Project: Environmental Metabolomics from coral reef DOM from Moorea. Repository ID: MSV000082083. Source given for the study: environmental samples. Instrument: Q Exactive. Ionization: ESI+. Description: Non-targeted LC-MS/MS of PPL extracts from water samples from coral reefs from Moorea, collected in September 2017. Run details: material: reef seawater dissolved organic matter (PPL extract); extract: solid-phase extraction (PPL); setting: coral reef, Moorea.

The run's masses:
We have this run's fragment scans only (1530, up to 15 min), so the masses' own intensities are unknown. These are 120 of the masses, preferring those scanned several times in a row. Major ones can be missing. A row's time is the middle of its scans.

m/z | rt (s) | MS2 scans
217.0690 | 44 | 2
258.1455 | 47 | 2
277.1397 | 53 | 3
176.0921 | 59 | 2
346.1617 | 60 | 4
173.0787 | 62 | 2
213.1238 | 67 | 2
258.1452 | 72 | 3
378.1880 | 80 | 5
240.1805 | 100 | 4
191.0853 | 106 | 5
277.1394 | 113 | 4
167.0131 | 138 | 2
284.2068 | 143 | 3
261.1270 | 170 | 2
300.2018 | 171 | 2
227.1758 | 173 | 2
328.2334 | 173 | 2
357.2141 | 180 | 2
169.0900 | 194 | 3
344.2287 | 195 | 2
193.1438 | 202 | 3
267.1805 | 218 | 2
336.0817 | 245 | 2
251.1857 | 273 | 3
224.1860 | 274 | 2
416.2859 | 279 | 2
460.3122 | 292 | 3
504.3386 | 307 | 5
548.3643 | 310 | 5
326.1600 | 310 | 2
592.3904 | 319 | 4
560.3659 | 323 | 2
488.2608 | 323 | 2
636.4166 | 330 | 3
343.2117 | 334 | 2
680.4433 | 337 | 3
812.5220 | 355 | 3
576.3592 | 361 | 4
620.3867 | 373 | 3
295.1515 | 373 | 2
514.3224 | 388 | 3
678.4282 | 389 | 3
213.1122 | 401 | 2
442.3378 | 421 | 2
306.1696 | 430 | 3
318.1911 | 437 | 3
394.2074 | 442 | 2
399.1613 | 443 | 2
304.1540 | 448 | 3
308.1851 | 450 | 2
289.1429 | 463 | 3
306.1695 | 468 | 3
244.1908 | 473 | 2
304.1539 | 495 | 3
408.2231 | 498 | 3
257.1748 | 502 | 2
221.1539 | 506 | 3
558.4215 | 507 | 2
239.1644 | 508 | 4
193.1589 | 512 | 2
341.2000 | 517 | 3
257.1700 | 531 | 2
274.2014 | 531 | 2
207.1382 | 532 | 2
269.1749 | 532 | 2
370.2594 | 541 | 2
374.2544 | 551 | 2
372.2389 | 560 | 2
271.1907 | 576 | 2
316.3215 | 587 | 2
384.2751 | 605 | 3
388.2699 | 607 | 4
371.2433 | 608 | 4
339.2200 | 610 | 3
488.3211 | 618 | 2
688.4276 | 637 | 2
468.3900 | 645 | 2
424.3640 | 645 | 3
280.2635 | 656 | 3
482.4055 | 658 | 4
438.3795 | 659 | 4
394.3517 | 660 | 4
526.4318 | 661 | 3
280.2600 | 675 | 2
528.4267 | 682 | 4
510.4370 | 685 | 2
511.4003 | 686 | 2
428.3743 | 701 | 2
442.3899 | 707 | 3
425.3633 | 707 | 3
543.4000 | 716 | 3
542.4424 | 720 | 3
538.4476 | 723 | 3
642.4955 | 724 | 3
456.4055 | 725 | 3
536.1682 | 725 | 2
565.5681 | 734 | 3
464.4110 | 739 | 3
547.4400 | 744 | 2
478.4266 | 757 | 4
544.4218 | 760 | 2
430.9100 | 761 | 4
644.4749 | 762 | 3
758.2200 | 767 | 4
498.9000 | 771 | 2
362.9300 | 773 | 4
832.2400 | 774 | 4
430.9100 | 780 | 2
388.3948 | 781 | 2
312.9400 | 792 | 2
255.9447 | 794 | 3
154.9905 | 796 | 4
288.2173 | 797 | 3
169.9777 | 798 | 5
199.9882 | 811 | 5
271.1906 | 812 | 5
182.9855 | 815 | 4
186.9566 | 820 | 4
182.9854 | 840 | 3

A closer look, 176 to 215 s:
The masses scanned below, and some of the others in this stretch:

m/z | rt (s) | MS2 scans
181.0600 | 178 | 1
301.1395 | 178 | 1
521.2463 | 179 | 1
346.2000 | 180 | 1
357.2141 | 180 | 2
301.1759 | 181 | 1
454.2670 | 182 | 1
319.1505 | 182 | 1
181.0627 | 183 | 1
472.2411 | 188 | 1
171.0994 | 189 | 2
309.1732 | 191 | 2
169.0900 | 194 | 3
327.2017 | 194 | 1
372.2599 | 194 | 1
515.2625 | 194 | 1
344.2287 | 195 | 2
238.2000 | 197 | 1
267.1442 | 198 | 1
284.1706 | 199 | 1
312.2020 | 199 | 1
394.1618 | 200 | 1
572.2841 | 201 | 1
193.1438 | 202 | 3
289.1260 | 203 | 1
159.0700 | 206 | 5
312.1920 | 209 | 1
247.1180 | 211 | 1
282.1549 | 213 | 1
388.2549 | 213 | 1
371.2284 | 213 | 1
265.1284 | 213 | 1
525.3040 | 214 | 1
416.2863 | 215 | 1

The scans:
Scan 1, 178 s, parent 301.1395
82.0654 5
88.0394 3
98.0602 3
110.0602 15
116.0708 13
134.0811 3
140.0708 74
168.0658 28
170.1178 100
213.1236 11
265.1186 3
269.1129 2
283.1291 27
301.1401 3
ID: Assigned product ions: 283.1291 C13H19N2O5+, 170.1178 C9H16NO2+, 168.0658 C8H10NO3+, 140.0708 C7H10NO2+. The ion is C13H21N2O6+.

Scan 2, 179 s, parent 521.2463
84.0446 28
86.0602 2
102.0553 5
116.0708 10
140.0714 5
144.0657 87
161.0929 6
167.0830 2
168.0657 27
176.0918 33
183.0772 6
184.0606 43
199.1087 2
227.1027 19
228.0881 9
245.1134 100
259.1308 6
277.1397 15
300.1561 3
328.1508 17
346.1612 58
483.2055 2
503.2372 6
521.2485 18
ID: By mass alone: 168.0657 C8H10NO3+, 144.0657 C6H10NO3+, 116.0708 C5H10NO2+, 102.0553 C4H8NO2+, 84.0446 C4H6NO+. Formula candidates: C21H37N4O11+ 0.45.

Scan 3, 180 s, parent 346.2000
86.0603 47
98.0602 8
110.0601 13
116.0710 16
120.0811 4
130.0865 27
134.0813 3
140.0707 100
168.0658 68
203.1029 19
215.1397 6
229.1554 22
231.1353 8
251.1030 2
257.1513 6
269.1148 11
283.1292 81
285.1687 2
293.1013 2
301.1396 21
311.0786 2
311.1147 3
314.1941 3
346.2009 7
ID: By mass alone: 168.0658 C8H10NO3+, 140.0707 C7H10NO2+, 130.0865 C6H12NO2+, 116.0710 C5H10NO2+, 86.0603 C4H8NO+.

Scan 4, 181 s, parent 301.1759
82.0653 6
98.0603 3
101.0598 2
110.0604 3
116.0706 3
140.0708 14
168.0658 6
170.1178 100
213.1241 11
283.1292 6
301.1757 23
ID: Tentative composition C14H25N2O5+. Another ion of the same compound would help confirm this.

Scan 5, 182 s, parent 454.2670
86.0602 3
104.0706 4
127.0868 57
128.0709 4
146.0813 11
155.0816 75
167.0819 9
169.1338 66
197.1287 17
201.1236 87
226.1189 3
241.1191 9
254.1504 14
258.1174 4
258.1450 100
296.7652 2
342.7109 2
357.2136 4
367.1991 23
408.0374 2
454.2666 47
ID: Assigned ions: 258.1450 C11H20N3O4+, 201.1236 C9H17N2O3+, 197.1287 C10H17N2O2+, 169.1338 C9H17N2O+, 155.0816 C7H11N2O2+, 127.0868 C6H11N2O+. C21H36N5O6+; most likely C21H35N5O6 as [M+H]+. No structure assigned.

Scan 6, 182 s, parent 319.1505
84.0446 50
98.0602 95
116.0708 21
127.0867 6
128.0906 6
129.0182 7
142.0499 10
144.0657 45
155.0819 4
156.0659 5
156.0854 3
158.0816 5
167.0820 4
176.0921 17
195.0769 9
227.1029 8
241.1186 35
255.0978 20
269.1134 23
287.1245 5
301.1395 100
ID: Assigned ions: 301.1395 C13H21N2O6+, 98.0602 C5H8NO+. C13H23N2O7+; most likely C13H22N2O7 as [M+H]+. No structure assigned.
Candidates for C13H22N2O7 [M+H]+, with the chance of each:
0.27 COC(=O)CCC(N)C(=O)NC(CCC(=O)OC)C(=O)OC
0.06 COC(=O)CCC(NC(=O)CCC(N)C(=O)OC)C(=O)OC
0.67 other

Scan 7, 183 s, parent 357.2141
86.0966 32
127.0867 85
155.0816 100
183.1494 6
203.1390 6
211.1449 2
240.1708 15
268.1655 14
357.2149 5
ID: Fragments: 268.1655 C13H22N3O3+, 240.1708 C12H22N3O2+, 183.1494 C10H19N2O+, 155.0816 C7H11N2O2+, 127.0867 C6H11N2O+, 86.0966 C5H12N+. C16H29N4O5+; most likely C16H28N4O5 as [M+H]+. No structure assigned. Likely class: Polypeptides.
Candidates for C16H28N4O5 [M+H]+, with the chance of each:
0.08 CC(C)CC(NC(=O)C1CCCN1C(=O)CN)C(=O)NC(C)C(=O)O (in silico)
0.03 CCC(C)C(NC(=O)C1CCCN1C(=O)CN)C(=O)NC(C)C(=O)O (in silico)
0.89 other

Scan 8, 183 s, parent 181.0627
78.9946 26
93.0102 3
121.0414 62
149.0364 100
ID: Losses from the precursor: CH4O to 149.0364, C2H4O2 to 121.0414. Tentative composition C6H14O4P+.

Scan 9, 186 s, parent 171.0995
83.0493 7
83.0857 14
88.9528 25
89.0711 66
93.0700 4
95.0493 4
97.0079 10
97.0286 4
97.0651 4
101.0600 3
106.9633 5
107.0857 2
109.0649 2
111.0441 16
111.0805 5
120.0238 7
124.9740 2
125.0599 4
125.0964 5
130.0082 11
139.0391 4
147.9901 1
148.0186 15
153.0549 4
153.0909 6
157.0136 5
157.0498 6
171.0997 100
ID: The ion is C7H16NaO3+. Another ion of the same compound would help confirm this.

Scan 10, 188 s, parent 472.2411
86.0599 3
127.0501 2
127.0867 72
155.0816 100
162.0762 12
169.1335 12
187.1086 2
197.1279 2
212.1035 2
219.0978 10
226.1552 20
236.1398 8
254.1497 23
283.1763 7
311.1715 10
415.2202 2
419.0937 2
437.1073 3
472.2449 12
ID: By mass alone: 169.1335 C9H17N2O+, 162.0762 C6H12NO4+, 155.0816 C7H11N2O2+, 127.0867 C6H11N2O+. Formula candidates: C20H34N5O8+ 0.13.

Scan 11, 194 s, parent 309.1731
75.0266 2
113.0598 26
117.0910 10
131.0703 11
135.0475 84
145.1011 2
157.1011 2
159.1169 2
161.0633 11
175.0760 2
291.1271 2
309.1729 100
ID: Fragment formulas: 161.0633 C7H13O2S+, 135.0475 C5H11O2S+, 131.0703 C6H11O3+, 117.0910 C6H13O2+, 113.0598 C6H9O2+. Tentative composition C14H29O5S+.

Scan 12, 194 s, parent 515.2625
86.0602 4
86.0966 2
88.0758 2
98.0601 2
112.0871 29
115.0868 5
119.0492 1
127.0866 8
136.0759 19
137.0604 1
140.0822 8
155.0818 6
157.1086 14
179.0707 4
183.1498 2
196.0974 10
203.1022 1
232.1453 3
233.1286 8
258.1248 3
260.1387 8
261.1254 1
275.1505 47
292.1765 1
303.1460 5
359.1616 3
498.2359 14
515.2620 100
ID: Assigned product ions: 498.2359 C25H32N5O6+, 275.1505 C14H19N4O2+, 136.0759 C8H10NO+, 112.0871 C5H10N3+. C25H35N6O6+; most likely C25H34N6O6 as [M+H]+. No structure assigned.
Candidates for C25H34N6O6 [M+H]+, with the chance of each:
0.10 COC(=O)C(Cc1ccc(O)cc1)NC(=O)C(Cc1ccc(O)cc1)NC(=O)C(N)CCCN=C(N)N (in silico)
0.90 other

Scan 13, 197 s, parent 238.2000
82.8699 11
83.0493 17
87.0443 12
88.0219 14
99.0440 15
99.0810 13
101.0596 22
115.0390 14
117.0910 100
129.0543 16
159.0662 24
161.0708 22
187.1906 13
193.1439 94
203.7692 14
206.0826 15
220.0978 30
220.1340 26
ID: No confident match or formula.

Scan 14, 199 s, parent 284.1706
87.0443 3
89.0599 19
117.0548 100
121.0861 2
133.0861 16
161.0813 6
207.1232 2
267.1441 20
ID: Losses from the precursor: NH3 to 267.1441. Tentatively COC(=O)COCCOCCOCCOCCO (C11H22O7, [M+NH4]+). Likely class: Carboxylic acids and derivatives.
Candidates for C11H22O7 [M+NH4]+, with the chance of each:
0.69 COC(=O)COCCOCCOCCOCCO
0.31 other

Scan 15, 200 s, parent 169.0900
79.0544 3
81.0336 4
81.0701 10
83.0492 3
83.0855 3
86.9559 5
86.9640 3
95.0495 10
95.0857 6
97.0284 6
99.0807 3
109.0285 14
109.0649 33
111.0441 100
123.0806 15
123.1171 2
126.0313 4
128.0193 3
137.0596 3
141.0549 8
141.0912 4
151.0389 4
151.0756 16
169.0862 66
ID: Not annotated.

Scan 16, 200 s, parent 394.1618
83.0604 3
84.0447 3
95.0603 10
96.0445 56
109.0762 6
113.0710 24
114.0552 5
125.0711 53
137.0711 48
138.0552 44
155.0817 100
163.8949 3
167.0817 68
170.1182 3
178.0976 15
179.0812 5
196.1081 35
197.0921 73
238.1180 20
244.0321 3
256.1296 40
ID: Peaks explained: 197.0921 C9H13N2O3+, 167.0817 C8H11N2O2+, 155.0817 C7H11N2O2+, 96.0445 C5H6NO+. Tentative composition C18H24N3O7+.

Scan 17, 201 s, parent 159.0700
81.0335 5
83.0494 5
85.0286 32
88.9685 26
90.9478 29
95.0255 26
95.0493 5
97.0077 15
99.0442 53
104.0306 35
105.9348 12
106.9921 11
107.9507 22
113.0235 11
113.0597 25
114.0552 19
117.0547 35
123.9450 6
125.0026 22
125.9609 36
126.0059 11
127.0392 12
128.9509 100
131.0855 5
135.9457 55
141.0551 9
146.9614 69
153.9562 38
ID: Likely inorganic or metal-containing ion. A better scan would help confirm this.

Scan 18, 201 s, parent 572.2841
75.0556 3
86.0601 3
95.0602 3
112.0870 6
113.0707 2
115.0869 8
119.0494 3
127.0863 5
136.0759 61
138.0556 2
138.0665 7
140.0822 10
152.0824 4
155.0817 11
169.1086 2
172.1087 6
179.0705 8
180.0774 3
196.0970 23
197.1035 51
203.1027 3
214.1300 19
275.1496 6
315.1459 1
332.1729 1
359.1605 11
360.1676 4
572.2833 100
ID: By mass alone: 155.0817 C7H11N2O2+, 140.0822 C6H10N3O+, 138.0665 C6H8N3O+, 136.0759 C8H10NO+, 115.0869 C5H11N2O+.

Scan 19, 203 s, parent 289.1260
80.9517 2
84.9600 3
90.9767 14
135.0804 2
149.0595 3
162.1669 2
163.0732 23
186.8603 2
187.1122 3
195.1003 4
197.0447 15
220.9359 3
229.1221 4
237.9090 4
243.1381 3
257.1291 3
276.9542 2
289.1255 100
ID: Appears at about the same time as scan 14, and together they fit one molecule, C11H22O7, as [M+NH4]+ there and [M+Na]+ here. So this ion is probably C11H22NaO7+.

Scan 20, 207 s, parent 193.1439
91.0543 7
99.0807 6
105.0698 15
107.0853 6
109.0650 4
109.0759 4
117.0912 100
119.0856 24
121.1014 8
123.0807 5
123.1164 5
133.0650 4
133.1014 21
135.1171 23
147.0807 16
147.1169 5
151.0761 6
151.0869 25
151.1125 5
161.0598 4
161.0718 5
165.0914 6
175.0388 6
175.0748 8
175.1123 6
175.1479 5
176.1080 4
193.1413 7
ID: Assigned product ions: 121.1014 C9H13+, 117.0912 C6H13O2+, 105.0698 C8H9+. C9H21O4+; most likely C9H20O4 as [M+H]+. No structure assigned.

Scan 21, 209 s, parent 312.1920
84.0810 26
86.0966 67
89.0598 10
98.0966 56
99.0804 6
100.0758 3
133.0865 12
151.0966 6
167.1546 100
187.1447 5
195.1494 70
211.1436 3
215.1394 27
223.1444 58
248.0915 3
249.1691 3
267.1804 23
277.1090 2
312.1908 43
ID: Formula candidates: C15H26N3O4+ 0.71. If right, neutral C15H25N3O4, [M+H]+. Under C15H26N3O4+: fragment formulas: 223.1444 C12H19N2O2+, 195.1494 C11H19N2O+, 167.1546 C10H19N2+, 86.0966 C5H12N+.

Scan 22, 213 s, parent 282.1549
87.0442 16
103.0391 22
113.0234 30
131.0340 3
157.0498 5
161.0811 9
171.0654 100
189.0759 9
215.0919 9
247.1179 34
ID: Losses from the precursor: H2O + NH3 to 247.1179. Assigned ions: 247.1179 C11H19O6+, 171.0654 C8H11O4+, 113.0234 C5H5O3+. C11H24NO7+; most likely C11H20O7 as [M+NH4]+. No structure assigned.

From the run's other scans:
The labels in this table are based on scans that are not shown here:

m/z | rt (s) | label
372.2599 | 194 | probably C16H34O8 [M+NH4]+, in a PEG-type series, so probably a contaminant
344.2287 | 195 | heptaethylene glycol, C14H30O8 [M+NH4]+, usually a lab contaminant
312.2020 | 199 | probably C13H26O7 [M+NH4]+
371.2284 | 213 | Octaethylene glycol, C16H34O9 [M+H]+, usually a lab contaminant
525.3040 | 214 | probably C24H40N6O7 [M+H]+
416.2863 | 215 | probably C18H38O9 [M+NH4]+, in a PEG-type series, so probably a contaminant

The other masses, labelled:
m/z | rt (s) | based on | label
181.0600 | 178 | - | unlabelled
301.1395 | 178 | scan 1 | C13H21N2O6+
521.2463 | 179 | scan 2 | unlabelled
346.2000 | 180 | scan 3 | unlabelled
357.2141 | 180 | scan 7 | probably C16H28N4O5 [M+H]+
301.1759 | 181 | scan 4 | tentatively C14H25N2O5+
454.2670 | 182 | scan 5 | probably C21H35N5O6 [M+H]+
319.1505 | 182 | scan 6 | probably C13H22N2O7 [M+H]+
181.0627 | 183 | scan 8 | tentatively C6H14O4P+
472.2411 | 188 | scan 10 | unlabelled
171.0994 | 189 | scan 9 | probably C7H16NaO3+
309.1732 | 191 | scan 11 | tentatively C14H29O5S+
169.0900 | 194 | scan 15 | unlabelled
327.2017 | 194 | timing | probably [M+H]+ of the molecule that gives 344.2287 (heptaethylene glycol), usually a lab contaminant
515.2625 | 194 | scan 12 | probably C25H34N6O6 [M+H]+
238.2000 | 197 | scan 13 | unlabelled
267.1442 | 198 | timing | probably [M+H]+ of the molecule that gives 284.1706 (tentatively COC(=O)COCCOCCOCCOCCO), usually a lab contaminant
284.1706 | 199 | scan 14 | tentatively COC(=O)COCCOCCOCCOCCO, C11H22O7 [M+NH4]+, usually a lab contaminant
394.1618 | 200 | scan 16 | tentatively C18H24N3O7+
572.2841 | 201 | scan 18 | unlabelled
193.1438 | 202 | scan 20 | probably C9H20O4 [M+H]+
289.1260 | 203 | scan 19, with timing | probably [M+Na]+ of the molecule that gives 284.1706 (tentatively COC(=O)COCCOCCOCCOCCO), usually a lab contaminant
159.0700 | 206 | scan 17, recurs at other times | probably an inorganic or metal-containing ion (perhaps background, or a peak's tail)
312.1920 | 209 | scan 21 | unlabelled
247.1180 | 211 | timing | probably [M+H-H2O]+ of the molecule that gives 282.1549 (C11H20O7)
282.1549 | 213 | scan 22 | probably C11H20O7 [M+NH4]+
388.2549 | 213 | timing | probably [M+NH4]+ of the molecule that gives 371.2284 (Octaethylene glycol), usually a lab contaminant
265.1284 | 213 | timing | probably [M+H]+ of the molecule that gives 282.1549 (C11H20O7)

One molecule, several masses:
- At 195 s, 2 masses probably come from one molecule, heptaethylene glycol (C14H30O8), usually a lab contaminant: 344.2287 [M+NH4]+ and 327.2017 [M+H]+.
- At 199 s, 3 masses probably come from one molecule, tentatively COC(=O)COCCOCCOCCOCCO (C11H22O7), usually a lab contaminant: 284.1706 [M+NH4]+, 267.1442 [M+H]+ and 289.1260 [M+Na]+.
- At 213 s, 3 masses probably come from one molecule, C11H20O7: 282.1549 [M+NH4]+, 265.1284 [M+H]+ and 247.1180 [M+H-H2O]+.
- At 213 s, 2 masses probably come from one molecule, Octaethylene glycol (C16H34O9), usually a lab contaminant: 371.2284 [M+H]+ and 388.2549 [M+NH4]+.